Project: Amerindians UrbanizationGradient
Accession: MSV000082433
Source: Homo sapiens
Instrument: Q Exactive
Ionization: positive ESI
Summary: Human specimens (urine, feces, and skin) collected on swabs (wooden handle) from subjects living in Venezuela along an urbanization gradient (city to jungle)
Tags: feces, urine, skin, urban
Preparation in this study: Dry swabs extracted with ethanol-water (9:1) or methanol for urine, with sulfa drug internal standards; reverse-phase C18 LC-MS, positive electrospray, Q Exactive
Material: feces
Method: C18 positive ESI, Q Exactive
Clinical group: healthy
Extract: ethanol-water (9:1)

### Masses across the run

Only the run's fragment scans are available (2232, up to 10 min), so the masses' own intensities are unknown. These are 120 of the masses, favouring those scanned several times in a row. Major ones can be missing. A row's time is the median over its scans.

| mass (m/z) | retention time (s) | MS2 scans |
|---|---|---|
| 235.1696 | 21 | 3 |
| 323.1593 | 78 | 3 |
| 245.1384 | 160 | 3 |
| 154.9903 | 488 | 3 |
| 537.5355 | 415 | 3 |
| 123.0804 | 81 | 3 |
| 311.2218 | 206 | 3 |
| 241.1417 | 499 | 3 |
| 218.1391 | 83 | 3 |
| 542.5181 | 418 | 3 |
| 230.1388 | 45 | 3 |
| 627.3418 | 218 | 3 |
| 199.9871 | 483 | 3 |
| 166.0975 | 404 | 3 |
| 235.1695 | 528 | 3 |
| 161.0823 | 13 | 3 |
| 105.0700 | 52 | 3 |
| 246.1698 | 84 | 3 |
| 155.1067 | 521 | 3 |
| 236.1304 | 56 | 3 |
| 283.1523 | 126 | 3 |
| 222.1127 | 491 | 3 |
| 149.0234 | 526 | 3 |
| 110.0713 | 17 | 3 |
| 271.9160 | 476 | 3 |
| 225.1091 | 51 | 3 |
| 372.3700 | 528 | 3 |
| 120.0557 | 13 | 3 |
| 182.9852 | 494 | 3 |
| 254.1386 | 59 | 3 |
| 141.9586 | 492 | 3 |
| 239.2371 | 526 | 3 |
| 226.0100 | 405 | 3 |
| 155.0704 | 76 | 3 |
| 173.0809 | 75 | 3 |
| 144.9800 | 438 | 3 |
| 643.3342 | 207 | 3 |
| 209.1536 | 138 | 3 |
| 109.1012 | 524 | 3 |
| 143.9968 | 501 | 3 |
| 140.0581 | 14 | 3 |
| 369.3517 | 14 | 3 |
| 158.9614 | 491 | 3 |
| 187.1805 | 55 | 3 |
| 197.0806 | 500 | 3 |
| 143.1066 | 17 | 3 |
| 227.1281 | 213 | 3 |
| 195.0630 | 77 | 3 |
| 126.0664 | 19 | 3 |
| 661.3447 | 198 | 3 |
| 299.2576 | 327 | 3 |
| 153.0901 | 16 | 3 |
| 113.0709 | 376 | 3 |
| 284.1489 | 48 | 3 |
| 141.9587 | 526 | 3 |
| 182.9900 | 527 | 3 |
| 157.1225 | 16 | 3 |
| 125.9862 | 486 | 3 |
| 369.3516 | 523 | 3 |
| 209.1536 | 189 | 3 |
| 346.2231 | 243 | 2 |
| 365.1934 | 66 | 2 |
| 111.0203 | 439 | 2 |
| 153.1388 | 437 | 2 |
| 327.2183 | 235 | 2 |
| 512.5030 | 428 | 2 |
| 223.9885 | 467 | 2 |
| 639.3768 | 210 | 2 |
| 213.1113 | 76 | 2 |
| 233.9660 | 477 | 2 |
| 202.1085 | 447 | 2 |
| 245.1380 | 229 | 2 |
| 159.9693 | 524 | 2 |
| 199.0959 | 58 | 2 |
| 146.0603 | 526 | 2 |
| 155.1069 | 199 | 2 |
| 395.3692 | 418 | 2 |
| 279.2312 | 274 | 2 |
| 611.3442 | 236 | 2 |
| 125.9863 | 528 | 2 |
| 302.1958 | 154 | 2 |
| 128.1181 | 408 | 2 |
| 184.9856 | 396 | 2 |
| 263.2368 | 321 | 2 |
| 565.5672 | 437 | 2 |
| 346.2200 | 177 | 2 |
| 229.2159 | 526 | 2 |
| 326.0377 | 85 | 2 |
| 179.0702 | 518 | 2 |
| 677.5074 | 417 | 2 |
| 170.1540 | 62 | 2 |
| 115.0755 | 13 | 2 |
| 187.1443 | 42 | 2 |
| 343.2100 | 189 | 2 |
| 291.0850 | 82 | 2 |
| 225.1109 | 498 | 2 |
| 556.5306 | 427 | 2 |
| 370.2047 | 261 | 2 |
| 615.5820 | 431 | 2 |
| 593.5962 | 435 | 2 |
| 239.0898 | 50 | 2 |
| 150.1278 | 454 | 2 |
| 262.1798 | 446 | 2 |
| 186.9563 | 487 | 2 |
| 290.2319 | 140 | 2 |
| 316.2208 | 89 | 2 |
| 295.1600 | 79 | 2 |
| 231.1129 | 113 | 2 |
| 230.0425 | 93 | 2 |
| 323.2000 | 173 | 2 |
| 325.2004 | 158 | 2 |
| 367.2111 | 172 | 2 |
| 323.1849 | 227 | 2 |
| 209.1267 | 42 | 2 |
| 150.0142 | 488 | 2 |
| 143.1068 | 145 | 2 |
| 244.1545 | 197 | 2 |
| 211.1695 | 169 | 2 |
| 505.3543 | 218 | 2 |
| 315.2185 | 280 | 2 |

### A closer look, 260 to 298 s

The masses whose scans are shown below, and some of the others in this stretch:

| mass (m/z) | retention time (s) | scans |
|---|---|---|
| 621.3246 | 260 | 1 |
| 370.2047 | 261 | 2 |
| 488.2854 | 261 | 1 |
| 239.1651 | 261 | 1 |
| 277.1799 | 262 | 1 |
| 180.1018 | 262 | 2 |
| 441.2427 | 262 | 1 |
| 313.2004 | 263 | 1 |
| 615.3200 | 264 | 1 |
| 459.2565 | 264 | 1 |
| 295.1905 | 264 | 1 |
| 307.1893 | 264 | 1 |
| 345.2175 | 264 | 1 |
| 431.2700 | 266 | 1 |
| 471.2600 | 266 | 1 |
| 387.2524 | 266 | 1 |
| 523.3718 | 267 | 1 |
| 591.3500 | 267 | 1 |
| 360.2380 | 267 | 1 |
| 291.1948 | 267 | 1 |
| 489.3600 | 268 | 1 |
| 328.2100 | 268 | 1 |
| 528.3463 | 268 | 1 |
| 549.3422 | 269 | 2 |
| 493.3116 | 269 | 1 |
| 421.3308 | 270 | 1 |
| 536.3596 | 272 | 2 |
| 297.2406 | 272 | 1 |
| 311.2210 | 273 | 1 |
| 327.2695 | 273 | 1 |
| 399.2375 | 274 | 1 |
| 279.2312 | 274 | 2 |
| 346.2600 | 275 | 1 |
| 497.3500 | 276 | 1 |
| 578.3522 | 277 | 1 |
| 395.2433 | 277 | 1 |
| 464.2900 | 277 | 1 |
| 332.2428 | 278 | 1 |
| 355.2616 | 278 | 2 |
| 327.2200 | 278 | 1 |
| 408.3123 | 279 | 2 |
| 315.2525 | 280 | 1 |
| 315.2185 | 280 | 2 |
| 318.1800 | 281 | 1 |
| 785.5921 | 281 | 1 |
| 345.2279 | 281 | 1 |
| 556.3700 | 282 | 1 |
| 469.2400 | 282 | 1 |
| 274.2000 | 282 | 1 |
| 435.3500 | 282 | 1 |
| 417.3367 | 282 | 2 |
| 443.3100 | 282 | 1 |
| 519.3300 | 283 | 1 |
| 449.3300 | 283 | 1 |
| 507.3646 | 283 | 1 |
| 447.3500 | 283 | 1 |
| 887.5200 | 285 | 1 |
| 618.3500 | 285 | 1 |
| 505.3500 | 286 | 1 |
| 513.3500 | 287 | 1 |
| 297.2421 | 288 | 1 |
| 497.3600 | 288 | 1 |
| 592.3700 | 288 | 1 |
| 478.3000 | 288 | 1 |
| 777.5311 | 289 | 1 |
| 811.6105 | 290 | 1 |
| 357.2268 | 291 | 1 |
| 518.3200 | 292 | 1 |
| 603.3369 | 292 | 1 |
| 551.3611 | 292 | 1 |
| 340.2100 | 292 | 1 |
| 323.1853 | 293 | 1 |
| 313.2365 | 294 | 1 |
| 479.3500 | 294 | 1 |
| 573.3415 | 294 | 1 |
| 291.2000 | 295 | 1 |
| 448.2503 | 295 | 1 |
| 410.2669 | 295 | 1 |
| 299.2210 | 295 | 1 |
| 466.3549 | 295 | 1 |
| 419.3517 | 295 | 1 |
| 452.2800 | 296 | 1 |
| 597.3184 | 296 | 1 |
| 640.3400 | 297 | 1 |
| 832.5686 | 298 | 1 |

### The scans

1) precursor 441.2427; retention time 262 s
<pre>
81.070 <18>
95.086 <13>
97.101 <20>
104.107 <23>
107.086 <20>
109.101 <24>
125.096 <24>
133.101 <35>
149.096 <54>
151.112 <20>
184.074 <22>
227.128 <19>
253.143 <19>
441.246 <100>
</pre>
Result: By mass alone: 133.101 C10H13+, 109.101 C8H13+, 107.086 C8H11+, 104.107 C5H14NO+, 97.101 C7H13+, 95.086 C7H11+, 81.070 C6H9+. Often a marker: 104.107 (choline); isomers are possible. Ranked ion formulas (unconfirmed): C22H37N2O5S+, score 0.27; C18H37N2O10+, score 0.18. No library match.

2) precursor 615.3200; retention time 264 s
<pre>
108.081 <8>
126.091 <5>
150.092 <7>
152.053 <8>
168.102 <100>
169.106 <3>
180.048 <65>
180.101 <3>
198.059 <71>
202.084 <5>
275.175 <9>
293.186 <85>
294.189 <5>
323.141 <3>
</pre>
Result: Ion C33H44N4NaO6+, likely [M+Na]+ of C33H44N4O6; structure open. A better scan would help confirm this.
Peak assignments: 108.081 = C7H10N+; 126.091 = C7H12NO+; 150.092 = C9H12NO+; 168.102 = C9H14NO2+; 202.084 = C10H13NNaO2+; 275.175 = C16H23N2O2+
Possible structures for C33H44N4O6 [M+Na]+ (probability): C=CC1=C(C)C(Cc2[nH]c(CC3=C(CCC(=O)O)C(C)C(=CC4NC(=O)C(C)C4CC)N3)c(CCC(=O)O)c2C)NC1=O (0.10); other (0.90)

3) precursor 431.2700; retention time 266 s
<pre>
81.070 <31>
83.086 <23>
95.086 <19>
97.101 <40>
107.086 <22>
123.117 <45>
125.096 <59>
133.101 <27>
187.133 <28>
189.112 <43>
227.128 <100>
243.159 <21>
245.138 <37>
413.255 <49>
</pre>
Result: By mass alone: 133.101 C10H13+, 123.117 C9H15+, 107.086 C8H11+, 97.101 C7H13+, 95.086 C7H11+, 83.086 C6H11+, 81.070 C6H9+. No formula scored well. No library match.

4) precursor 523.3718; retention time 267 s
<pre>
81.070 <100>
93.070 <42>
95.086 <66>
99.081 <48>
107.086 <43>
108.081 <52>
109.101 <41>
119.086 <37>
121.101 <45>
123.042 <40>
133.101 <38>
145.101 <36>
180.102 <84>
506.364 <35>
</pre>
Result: By mass alone: 145.101 C11H13+, 133.101 C10H13+, 119.086 C9H11+, 109.101 C8H13+, 108.081 C7H10N+, 107.086 C8H11+, 95.086 C7H11+, 93.070 C7H9+, 81.070 C6H9+. No formula scored well. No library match.

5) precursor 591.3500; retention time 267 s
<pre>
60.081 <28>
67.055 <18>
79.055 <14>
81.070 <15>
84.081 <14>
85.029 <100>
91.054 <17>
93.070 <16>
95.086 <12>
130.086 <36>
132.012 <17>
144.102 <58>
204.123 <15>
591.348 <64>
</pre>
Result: By mass alone: 95.086 C7H11+, 93.070 C7H9+, 91.054 C7H7+, 85.029 C4H5O2+, 84.081 C5H10N+, 81.070 C6H9+, 79.055 C6H7+, 67.055 C5H7+, 60.081 C3H10N+. Often a marker: 91.054 (benzyl or tropylium), 85.029 (the acylcarnitine marker); isomers are possible. No formula scored well. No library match.

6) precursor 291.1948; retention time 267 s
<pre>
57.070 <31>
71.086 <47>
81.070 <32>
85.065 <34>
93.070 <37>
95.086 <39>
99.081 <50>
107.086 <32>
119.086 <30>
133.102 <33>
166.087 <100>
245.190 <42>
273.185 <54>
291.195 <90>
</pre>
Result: Composition C18H27O3+; not identified further.
Peak assignments: 57.070 = C4H9+; 71.086 = C5H11+; 81.070 = C6H9+; 85.065 = C5H9O+; 93.070 = C7H9+; 95.086 = C7H11+; 99.081 = C6H11O+; 107.086 = C8H11+; 119.086 = C9H11+; 133.102 = C10H13+; 245.190 = C17H25O+; 273.185 = C18H25O2+; 291.195 = C18H27O3+ (precursor)

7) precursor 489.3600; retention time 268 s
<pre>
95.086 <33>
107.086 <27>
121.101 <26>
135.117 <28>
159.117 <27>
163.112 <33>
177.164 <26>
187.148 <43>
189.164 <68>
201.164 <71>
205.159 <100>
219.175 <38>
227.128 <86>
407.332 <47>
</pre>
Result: Likely euscaphic acid, CC1CCC2(C(=O)O)CCC3(C)C(=CCC4C5(C)CC(O)C(O)C(C)(C)C5CCC43C)C2C1(C)O or a close isomer (C30H48O5, [M+H]+). Likely class: Prenol lipids.
Peak assignments: 95.086 = C7H11+; 107.086 = C8H11+; 135.117 = C10H15+; 159.117 = C12H15+; 163.112 = C11H15O+; 177.164 = C13H21+; 187.148 = C14H19+; 189.164 = C14H21+; 201.164 = C15H21+; 205.159 = C14H21O+; 219.175 = C15H23O+; 227.128 = C12H19O4+; 407.332 = C29H43O+
Possible structures for C30H48O5 [M+H]+ (probability): euscaphic acid, CC1CCC2(C(=O)O)CCC3(C)C(=CCC4C5(C)CC(O)C(O)C(C)(C)C5CCC43C)C2C1(C)O (0.47); arjunic acid, CC1(C)CCC2(C(=O)O)CCC3(C)C(=CCC4C5(C)CC(O)C(O)C(C)(C)C5CCC43C)C2C1O (0.07); CC(C(=O)O)C1(O)CCC2C3=CCC4C5(C)CC(O)C(O)C(C)(C)C5CCC4(C)C3(C)CCC21C (0.04); CC1(C)CCC2(C(=O)O)CCC3(C)C(=CCC4C5(C)CC(O)C(O)C(C)(C)C5CCC43C)C2(O)C1 (0.04); other (0.38)

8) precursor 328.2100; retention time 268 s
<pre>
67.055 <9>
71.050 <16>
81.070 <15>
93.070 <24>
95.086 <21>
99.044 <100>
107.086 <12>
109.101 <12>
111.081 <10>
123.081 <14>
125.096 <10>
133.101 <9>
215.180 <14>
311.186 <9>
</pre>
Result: Best ion formula, uncertain: C17H30NO5+. A better scan would help confirm this.
Peak assignments: 67.055 = C5H7+; 71.050 = C4H7O+; 81.070 = C6H9+; 93.070 = C7H9+; 95.086 = C7H11+; 99.044 = C5H7O2+; 107.086 = C8H11+; 109.101 = C8H13+; 111.081 = C7H11O+; 123.081 = C8H11O+; 125.096 = C8H13O+; 133.101 = C10H13+; 215.180 = C16H23+; 311.186 = C17H27O5+

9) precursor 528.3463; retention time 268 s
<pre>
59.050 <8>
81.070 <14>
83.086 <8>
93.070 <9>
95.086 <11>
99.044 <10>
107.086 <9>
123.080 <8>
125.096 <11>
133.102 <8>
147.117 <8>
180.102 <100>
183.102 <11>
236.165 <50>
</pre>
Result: By mass alone: 147.117 C11H15+, 133.102 C10H13+, 107.086 C8H11+, 95.086 C7H11+, 93.070 C7H9+, 83.086 C6H11+, 81.070 C6H9+, 59.050 C3H7O+. Ranked ion formulas (unconfirmed): C35H46NO3+, score 0.22. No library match.

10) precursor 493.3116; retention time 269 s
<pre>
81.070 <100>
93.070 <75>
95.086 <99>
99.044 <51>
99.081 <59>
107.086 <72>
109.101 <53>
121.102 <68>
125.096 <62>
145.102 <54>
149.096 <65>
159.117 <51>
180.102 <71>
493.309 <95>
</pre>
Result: By mass alone: 159.117 C12H15+, 145.102 C11H13+, 109.101 C8H13+, 107.086 C8H11+, 95.086 C7H11+, 93.070 C7H9+, 81.070 C6H9+. Ranked ion formulas (unconfirmed): C23H45N2O9+, score 0.13. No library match.

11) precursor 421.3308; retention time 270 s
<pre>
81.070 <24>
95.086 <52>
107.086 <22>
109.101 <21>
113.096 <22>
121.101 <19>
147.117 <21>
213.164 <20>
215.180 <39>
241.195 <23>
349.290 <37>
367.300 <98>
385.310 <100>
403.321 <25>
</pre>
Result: Composition C26H45O4+; not identified further.
Peak assignments: 81.070 = C6H9+; 95.086 = C7H11+; 107.086 = C8H11+; 109.101 = C8H13+; 113.096 = C7H13O+; 147.117 = C11H15+; 213.164 = C16H21+; 215.180 = C16H23+; 349.290 = C26H37+; 367.300 = C26H39O+; 385.310 = C26H41O2+; 403.321 = C26H43O3+

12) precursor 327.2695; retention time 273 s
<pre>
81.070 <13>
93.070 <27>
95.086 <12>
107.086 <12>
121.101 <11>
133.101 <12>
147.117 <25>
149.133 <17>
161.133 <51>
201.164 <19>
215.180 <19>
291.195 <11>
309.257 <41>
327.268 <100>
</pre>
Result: Best ion formula, uncertain: C23H35O+.
Peak assignments: 81.070 = C6H9+; 93.070 = C7H9+; 95.086 = C7H11+; 107.086 = C8H11+; 133.101 = C10H13+; 147.117 = C11H15+; 149.133 = C11H17+; 161.133 = C12H17+; 201.164 = C15H21+; 215.180 = C16H23+; 309.257 = C23H33+; 327.268 = C23H35O+ (precursor)

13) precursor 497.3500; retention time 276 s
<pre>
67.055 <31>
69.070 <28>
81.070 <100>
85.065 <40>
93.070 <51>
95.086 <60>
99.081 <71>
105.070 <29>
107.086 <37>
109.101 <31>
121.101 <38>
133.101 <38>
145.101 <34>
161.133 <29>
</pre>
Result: Formula only (level 4): C28H48O7, [M+H]+.
Peak assignments: 67.055 = C5H7+; 69.070 = C5H9+; 81.070 = C6H9+; 85.065 = C5H9O+; 93.070 = C7H9+; 95.086 = C7H11+; 99.081 = C6H11O+; 105.070 = C8H9+; 107.086 = C8H11+; 109.101 = C8H13+; 133.101 = C10H13+; 145.101 = C11H13+; 161.133 = C12H17+

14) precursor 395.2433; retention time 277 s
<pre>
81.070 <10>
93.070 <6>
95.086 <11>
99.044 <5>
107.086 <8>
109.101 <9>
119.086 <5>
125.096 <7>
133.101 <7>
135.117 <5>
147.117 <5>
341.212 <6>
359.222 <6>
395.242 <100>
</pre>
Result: Ion C22H35O6+, likely [M+H]+ of C22H34O6; structure open.
Peak assignments: 81.070 = C6H9+; 93.070 = C7H9+; 95.086 = C7H11+; 99.044 = C5H7O2+; 107.086 = C8H11+; 109.101 = C8H13+; 119.086 = C9H11+; 125.096 = C8H13O+; 133.101 = C10H13+; 135.117 = C10H15+; 147.117 = C11H15+; 341.212 = C22H29O3+; 359.222 = C22H31O4+; 395.242 = C22H35O6+ (precursor)

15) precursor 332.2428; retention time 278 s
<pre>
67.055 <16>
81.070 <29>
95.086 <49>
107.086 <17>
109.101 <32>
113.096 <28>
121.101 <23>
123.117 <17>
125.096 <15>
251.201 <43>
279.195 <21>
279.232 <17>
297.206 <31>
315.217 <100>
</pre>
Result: Ion C17H34NO5+, likely [M+NH4]+ of C17H30O5; structure open.
Peak assignments: 67.055 = C5H7+; 81.070 = C6H9+; 95.086 = C7H11+; 107.086 = C8H11+; 109.101 = C8H13+; 113.096 = C7H13O+; 123.117 = C9H15+; 125.096 = C8H13O+; 251.201 = C16H27O2+; 279.195 = C17H27O3+; 297.206 = C17H29O4+; 315.217 = C17H31O5+

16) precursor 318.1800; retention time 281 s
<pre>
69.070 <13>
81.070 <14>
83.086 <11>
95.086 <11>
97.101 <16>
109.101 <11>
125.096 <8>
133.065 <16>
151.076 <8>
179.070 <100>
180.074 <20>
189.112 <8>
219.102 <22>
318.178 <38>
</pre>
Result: By mass alone: 109.101 C8H13+, 97.101 C7H13+, 95.086 C7H11+, 83.086 C6H11+, 81.070 C6H9+, 69.070 C5H9+. Ranked ion formulas (unconfirmed): C17H24N3O3+, score 0.23. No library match.

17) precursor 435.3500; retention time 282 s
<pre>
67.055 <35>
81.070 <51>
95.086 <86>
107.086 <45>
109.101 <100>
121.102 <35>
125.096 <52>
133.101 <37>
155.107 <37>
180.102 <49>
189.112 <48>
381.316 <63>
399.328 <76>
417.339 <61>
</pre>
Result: Composition C27H47O4+; not identified further. Likely class: Steroids and steroid derivatives.
Peak assignments: 67.055 = C5H7+; 81.070 = C6H9+; 95.086 = C7H11+; 107.086 = C8H11+; 109.101 = C8H13+; 125.096 = C8H13O+; 133.101 = C10H13+; 155.107 = C9H15O2+; 189.112 = C9H17O4+; 381.316 = C27H41O+; 399.328 = C27H43O2+; 417.339 = C27H45O3+

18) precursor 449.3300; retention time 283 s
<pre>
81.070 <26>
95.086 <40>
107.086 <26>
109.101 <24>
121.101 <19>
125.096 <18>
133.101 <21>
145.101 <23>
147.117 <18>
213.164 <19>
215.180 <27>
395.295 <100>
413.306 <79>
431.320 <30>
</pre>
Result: Composition C27H45O5+; not identified further.
Peak assignments: 81.070 = C6H9+; 95.086 = C7H11+; 107.086 = C8H11+; 109.101 = C8H13+; 125.096 = C8H13O+; 133.101 = C10H13+; 145.101 = C11H13+; 147.117 = C11H15+; 213.164 = C16H21+; 215.180 = C16H23+; 395.295 = C27H39O2+; 413.306 = C27H41O3+

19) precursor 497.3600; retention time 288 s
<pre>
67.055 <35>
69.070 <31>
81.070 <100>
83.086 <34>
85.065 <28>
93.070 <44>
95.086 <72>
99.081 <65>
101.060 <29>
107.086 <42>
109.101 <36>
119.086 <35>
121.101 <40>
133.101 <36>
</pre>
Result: Composition C30H50NaO4+; not identified further.
Peak assignments: 67.055 = C5H7+; 69.070 = C5H9+; 81.070 = C6H9+; 83.086 = C6H11+; 85.065 = C5H9O+; 93.070 = C7H9+; 95.086 = C7H11+; 99.081 = C6H11O+; 101.060 = C5H9O2+; 107.086 = C8H11+; 109.101 = C8H13+; 119.086 = C9H11+; 133.101 = C10H13+

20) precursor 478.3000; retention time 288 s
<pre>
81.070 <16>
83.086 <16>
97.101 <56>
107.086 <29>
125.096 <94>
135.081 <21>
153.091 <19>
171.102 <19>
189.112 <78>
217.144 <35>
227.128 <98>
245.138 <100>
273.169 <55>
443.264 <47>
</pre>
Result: Ion C23H44NO9+, likely [M+NH4]+ of C23H40O9; structure open. Likely class: Glycerolipids.
Peak assignments: 81.070 = C6H9+; 83.086 = C6H11+; 97.101 = C7H13+; 107.086 = C8H11+; 125.096 = C8H13O+; 135.081 = C9H11O+; 153.091 = C9H13O2+; 171.102 = C9H15O3+; 189.112 = C9H17O4+; 217.144 = C11H21O4+; 227.128 = C12H19O4+; 245.138 = C12H21O5+; 273.169 = C14H25O5+; 443.264 = C23H39O8+
Possible structures for C23H40O9 [M+NH4]+ (probability): CCOC(=O)CCCCCCCC(=O)OCC(O)COC(=O)CCCCCCCC(=O)O (in silico) (0.08); CCOC(=O)CCCCCCCC(=O)OCC(CO)OC(=O)CCCCCCCC(=O)O (in silico) (0.06); CCOC(=O)CCCCCCCC(=O)OC(CO)COC(=O)CCCCCCCC(=O)O (in silico) (0.03); other (0.83)

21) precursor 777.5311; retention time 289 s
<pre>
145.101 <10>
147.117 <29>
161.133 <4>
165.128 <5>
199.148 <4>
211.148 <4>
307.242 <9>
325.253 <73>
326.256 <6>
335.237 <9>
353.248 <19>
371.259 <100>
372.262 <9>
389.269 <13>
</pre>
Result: Best ion formula, uncertain: C48H73O8+.
Peak assignments: 145.101 = C11H13+; 147.117 = C11H15+; 161.133 = C12H17+; 165.128 = C11H17O+; 199.148 = C15H19+; 307.242 = C23H31+; 325.253 = C23H33O+; 335.237 = C24H31O+; 353.248 = C24H33O2+; 371.259 = C24H35O3+; 389.269 = C24H37O4+

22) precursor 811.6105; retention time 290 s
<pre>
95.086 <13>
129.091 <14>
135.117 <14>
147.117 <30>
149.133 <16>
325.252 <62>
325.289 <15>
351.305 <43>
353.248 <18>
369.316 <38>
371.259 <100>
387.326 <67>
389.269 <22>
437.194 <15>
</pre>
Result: By mass alone: 149.133 C11H17+, 147.117 C11H15+, 135.117 C10H15+, 95.086 C7H11+. No formula scored well. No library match.

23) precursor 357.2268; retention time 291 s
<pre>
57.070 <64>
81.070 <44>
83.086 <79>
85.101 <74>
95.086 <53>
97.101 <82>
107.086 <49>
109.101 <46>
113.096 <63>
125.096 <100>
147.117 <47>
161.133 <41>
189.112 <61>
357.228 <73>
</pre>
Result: Best ion formula, uncertain: C19H33O6+. The call may need more than this one scan.
Peak assignments: 57.070 = C4H9+; 81.070 = C6H9+; 83.086 = C6H11+; 85.101 = C6H13+; 95.086 = C7H11+; 97.101 = C7H13+; 107.086 = C8H11+; 109.101 = C8H13+; 113.096 = C7H13O+; 125.096 = C8H13O+; 147.117 = C11H15+; 161.133 = C12H17+; 189.112 = C9H17O4+; 357.228 = C19H33O6+ (precursor)

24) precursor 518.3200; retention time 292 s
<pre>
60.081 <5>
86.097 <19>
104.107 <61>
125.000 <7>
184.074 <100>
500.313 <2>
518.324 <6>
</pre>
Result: Ion C26H49NO7P+, likely [M+H]+ of C26H48NO7P; structure open.
Peak assignments: 60.081 = C3H10N+; 86.097 = C5H12N+; 104.107 = C5H14NO+; 125.000 = C2H6O4P+; 184.074 = C5H15NO4P+; 518.324 = C26H49NO7P+ (precursor)

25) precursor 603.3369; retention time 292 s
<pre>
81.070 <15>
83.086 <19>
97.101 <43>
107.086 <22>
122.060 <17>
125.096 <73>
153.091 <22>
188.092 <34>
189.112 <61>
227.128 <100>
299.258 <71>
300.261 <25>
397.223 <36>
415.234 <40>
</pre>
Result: Best ion formula, uncertain: C30H51O12+.
Peak assignments: 81.070 = C6H9+; 83.086 = C6H11+; 97.101 = C7H13+; 107.086 = C8H11+; 125.096 = C8H13O+; 153.091 = C9H13O2+; 189.112 = C9H17O4+; 227.128 = C12H19O4+; 299.258 = C18H35O3+; 397.223 = C21H33O7+; 415.234 = C21H35O8+

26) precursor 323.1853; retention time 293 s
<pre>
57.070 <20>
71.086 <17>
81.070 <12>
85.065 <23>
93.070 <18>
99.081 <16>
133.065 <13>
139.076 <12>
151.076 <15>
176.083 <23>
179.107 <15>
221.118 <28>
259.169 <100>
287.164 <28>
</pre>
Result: Best ion formula, uncertain: C16H28NaO5+. This ion alone may not settle the call.
Peak assignments: 57.070 = C4H9+; 71.086 = C5H11+; 81.070 = C6H9+; 85.065 = C5H9O+; 93.070 = C7H9+; 99.081 = C6H11O+; 133.065 = C9H9O+; 139.076 = C8H11O2+; 151.076 = C9H11O2+; 176.083 = C11H12O2+•; 179.107 = C11H15O2+; 221.118 = C13H17O3+

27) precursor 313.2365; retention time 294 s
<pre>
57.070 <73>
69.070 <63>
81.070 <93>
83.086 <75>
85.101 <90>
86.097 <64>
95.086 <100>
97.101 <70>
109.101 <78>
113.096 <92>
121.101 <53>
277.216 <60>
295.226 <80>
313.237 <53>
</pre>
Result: Mass differences fit H2O to 295.226, 2 H2O to 277.216. By mass alone: 109.101 C8H13+, 97.101 C7H13+, 95.086 C7H11+, 86.097 C5H12N+, 85.101 C6H13+, 83.086 C6H11+, 81.070 C6H9+, 69.070 C5H9+, 57.070 C4H9+. Often a marker: 86.097 (leucine or isoleucine immonium); isomers are possible. No formula scored well. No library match.

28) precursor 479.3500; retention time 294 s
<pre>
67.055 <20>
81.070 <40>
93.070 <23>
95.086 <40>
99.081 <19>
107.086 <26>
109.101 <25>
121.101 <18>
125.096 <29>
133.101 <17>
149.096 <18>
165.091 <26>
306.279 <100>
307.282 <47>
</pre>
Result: By mass alone: 133.101 C10H13+, 109.101 C8H13+, 107.086 C8H11+, 95.086 C7H11+, 93.070 C7H9+, 81.070 C6H9+, 67.055 C5H7+. No formula scored well. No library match.

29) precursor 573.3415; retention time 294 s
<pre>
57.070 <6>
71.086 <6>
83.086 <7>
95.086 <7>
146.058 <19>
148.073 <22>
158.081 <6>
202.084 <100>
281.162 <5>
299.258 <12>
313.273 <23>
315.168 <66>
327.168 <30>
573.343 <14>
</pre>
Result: By mass alone: 95.086 C7H11+, 83.086 C6H11+, 71.086 C5H11+, 57.070 C4H9+. No formula scored well. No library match.

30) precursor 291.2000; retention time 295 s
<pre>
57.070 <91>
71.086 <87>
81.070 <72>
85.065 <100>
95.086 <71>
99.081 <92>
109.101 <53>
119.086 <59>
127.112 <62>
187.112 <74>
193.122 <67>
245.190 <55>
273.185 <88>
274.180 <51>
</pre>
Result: By mass alone: 81.070 C6H9+, 71.086 C5H11+, 57.070 C4H9+. No formula scored well. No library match.

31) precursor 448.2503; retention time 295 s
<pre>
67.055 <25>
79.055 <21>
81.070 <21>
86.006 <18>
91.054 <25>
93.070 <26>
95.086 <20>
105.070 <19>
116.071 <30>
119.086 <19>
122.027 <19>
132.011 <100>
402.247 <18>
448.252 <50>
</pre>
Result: Mass differences fit CH2O2 to 402.247. Ranked ion formulas (unconfirmed): C25H38NO4S+, score 0.54. The first would be C25H37NO4S as [M+H]+. Under C25H38NO4S+: peaks explained: 402.247 C24H36NO2S+, 132.011 C4H6NO2S+, 122.027 C3H8NO2S+, 119.086 C9H11+, 116.071 C5H10NO2+, 105.070 C8H9+, 95.086 C7H11+, 93.070 C7H9+, 91.054 C7H7+, 86.006 C3H4NS+, 81.070 C6H9+, 79.055 C6H7+, 67.055 C5H7+. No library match.

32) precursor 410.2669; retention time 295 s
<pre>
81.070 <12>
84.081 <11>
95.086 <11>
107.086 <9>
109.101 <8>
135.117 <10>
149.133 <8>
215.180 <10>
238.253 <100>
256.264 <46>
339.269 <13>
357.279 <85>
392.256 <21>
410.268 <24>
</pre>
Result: Ion C19H41NO6P+, likely [M+H]+ of C19H40NO6P; structure open.
Peak assignments: 81.070 = C6H9+; 84.081 = C5H10N+; 95.086 = C7H11+; 107.086 = C8H11+; 109.101 = C8H13+; 135.117 = C10H15+; 149.133 = C11H17+; 215.180 = C16H23+; 238.253 = C16H32N+; 256.264 = C16H34NO+; 392.256 = C19H39NO5P+; 410.268 = C19H41NO6P+ (precursor)

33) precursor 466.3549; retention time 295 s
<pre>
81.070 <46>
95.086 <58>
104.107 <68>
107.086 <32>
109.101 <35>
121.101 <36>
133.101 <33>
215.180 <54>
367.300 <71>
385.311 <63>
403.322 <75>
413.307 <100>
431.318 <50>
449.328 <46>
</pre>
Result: Composition C27H48NO5+; not identified further.
Peak assignments: 81.070 = C6H9+; 95.086 = C7H11+; 107.086 = C8H11+; 109.101 = C8H13+; 133.101 = C10H13+; 215.180 = C16H23+; 367.300 = C26H39O+; 385.311 = C26H41O2+; 403.322 = C26H43O3+; 413.307 = C27H41O3+; 431.318 = C27H43O4+; 449.328 = C27H45O5+

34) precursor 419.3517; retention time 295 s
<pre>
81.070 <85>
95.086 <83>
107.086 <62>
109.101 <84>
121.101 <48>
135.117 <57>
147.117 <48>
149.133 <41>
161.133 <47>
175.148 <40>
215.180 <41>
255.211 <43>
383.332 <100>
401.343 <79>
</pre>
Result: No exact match. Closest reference: Panaxadiol, CC1(C)CCCC(C)(C2CCC3(C)C2C(O)CC2C4(C)CCC(O)C(C)(C)C4CCC23C)O1 ([M+H]+ 461.3989), shifted by -42.0470 (-C3H6). Likely C27H46O3, observed as [M+H]+. The link is tentative.
Peak assignments: 81.070 = C6H9+; 95.086 = C7H11+; 107.086 = C8H11+; 109.101 = C8H13+; 135.117 = C10H15+; 147.117 = C11H15+; 149.133 = C11H17+; 161.133 = C12H17+; 175.148 = C13H19+; 215.180 = C16H23+; 383.332 = C27H43O+; 401.343 = C27H45O2+

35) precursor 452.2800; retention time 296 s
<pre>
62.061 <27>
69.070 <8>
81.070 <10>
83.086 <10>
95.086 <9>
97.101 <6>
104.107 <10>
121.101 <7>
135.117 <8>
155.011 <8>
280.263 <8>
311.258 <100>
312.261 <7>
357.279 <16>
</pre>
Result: Level 3: C21H42NO7P | [M+H]+ | LPE 16:1 or isomer.
Peak assignments: 81.070 = C6H9+; 83.086 = C6H11+; 95.086 = C7H11+; 97.101 = C7H13+; 135.117 = C10H15+; 155.011 = C3H8O5P+; 280.263 = C18H34NO+; 311.258 = C19H35O3+

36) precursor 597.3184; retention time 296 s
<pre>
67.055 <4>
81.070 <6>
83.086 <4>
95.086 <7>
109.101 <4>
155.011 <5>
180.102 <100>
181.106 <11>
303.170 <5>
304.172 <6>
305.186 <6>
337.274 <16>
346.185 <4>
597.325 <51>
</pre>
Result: By mass alone: 95.086 C7H11+, 81.070 C6H9+. No formula scored well. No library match.

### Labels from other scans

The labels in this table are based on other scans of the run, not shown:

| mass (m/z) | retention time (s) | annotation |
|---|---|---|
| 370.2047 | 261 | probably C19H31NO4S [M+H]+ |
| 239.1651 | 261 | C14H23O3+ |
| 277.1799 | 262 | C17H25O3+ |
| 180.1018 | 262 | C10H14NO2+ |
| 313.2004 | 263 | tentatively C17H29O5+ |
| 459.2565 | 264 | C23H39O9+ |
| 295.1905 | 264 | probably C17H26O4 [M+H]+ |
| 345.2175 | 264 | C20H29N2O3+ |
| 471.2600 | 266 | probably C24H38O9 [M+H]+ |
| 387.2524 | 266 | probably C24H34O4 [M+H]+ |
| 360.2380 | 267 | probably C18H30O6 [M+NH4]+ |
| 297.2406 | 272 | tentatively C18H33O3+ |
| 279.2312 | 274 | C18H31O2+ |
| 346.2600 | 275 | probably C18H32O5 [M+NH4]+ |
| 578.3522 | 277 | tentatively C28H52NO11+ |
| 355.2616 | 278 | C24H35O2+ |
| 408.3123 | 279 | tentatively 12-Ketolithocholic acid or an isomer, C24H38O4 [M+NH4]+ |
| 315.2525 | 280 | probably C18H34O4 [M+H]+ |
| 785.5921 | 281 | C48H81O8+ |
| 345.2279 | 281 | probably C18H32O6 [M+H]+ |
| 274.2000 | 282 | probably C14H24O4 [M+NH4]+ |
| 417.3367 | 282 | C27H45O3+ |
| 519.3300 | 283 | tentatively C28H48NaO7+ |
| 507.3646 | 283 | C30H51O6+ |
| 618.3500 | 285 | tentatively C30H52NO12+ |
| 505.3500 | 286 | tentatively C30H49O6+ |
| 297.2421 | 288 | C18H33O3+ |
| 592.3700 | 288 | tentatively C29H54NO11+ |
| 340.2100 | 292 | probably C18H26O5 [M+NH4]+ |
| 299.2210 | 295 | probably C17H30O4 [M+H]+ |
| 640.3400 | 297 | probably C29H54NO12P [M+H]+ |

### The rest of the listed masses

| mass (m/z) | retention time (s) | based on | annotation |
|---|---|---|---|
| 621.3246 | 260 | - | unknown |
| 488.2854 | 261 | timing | probably [M+NH4]+ of the molecule that gives 471.2600 (C24H38O9) |
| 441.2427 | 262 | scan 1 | unknown |
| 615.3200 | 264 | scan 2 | probably C33H44N4O6 [M+Na]+ |
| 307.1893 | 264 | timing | probably [M+H-2H2O]+ of the molecule that gives 360.2380 (C18H30O6) |
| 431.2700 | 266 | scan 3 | unknown |
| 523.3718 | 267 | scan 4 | unknown |
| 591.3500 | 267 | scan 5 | unknown |
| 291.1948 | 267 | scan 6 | C18H27O3+ |
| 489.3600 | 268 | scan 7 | likely euscaphic acid or an isomer, C30H48O5 [M+H]+ |
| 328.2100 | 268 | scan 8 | tentatively C17H30NO5+ |
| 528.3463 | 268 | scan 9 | unknown |
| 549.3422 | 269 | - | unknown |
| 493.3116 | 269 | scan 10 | unknown |
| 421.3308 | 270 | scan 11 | C26H45O4+ |
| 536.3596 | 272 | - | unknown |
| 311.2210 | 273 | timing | probably [M+H-H2O]+ of the molecule that gives 346.2600 (C18H32O5) |
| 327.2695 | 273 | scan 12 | tentatively C23H35O+ |
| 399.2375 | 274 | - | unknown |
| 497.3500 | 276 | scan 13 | probably C28H48O7 [M+H]+ |
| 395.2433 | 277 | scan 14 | probably C22H34O6 [M+H]+ |
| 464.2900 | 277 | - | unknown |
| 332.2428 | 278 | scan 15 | probably C17H30O5 [M+NH4]+ |
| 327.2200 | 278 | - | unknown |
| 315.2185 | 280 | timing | probably [M+H]+ of the molecule that gives 332.2428 (C17H30O5) |
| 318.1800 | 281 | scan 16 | unknown |
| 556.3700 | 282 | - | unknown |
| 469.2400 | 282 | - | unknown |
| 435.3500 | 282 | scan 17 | C27H47O4+ |
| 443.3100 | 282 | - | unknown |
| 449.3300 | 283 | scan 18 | C27H45O5+ |
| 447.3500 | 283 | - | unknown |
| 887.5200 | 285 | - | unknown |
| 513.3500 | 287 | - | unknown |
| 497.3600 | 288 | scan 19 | C30H50NaO4+ |
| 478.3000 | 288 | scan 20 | probably C23H40O9 [M+NH4]+ |
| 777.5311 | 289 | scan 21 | tentatively C48H73O8+ |
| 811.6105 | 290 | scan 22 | unknown |
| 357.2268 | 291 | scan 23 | tentatively C19H33O6+ |
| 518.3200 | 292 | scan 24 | probably C26H48NO7P [M+H]+ |
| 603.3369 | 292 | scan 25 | tentatively C30H51O12+ |
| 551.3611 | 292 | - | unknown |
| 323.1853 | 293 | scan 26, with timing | tentatively C16H28NaO5+, though it may just be [M+H]+ of the molecule that gives 340.2100 (C18H26O5) |
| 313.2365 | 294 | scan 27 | unknown |
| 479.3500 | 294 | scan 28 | unknown |
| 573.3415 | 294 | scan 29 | unknown |
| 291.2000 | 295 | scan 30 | unknown |
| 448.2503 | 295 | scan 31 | unknown |
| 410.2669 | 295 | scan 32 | probably C19H40NO6P [M+H]+ |
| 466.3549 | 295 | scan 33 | C27H48NO5+ |
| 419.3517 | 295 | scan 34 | probably C27H46O3 [M+H]+ |
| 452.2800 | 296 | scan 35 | tentatively LPE 16:1 or an isomer, C21H42NO7P [M+H]+ |
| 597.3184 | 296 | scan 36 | unknown |
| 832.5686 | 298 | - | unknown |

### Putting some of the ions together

- At 266 s, 2 masses probably come from one molecule, C24H38O9: 471.2600 [M+H]+ and 488.2854 [M+NH4]+.
- At 267 s, 2 masses probably come from one molecule, C18H30O6: 360.2380 [M+NH4]+ and 307.1893 [M+H-2H2O]+.
- At 275 s, 2 masses probably come from one molecule, C18H32O5: 346.2600 [M+NH4]+ and 311.2210 [M+H-H2O]+.
- At 278 s, 2 masses probably come from one molecule, C17H30O5: 332.2428 [M+NH4]+ and 315.2185 [M+H]+.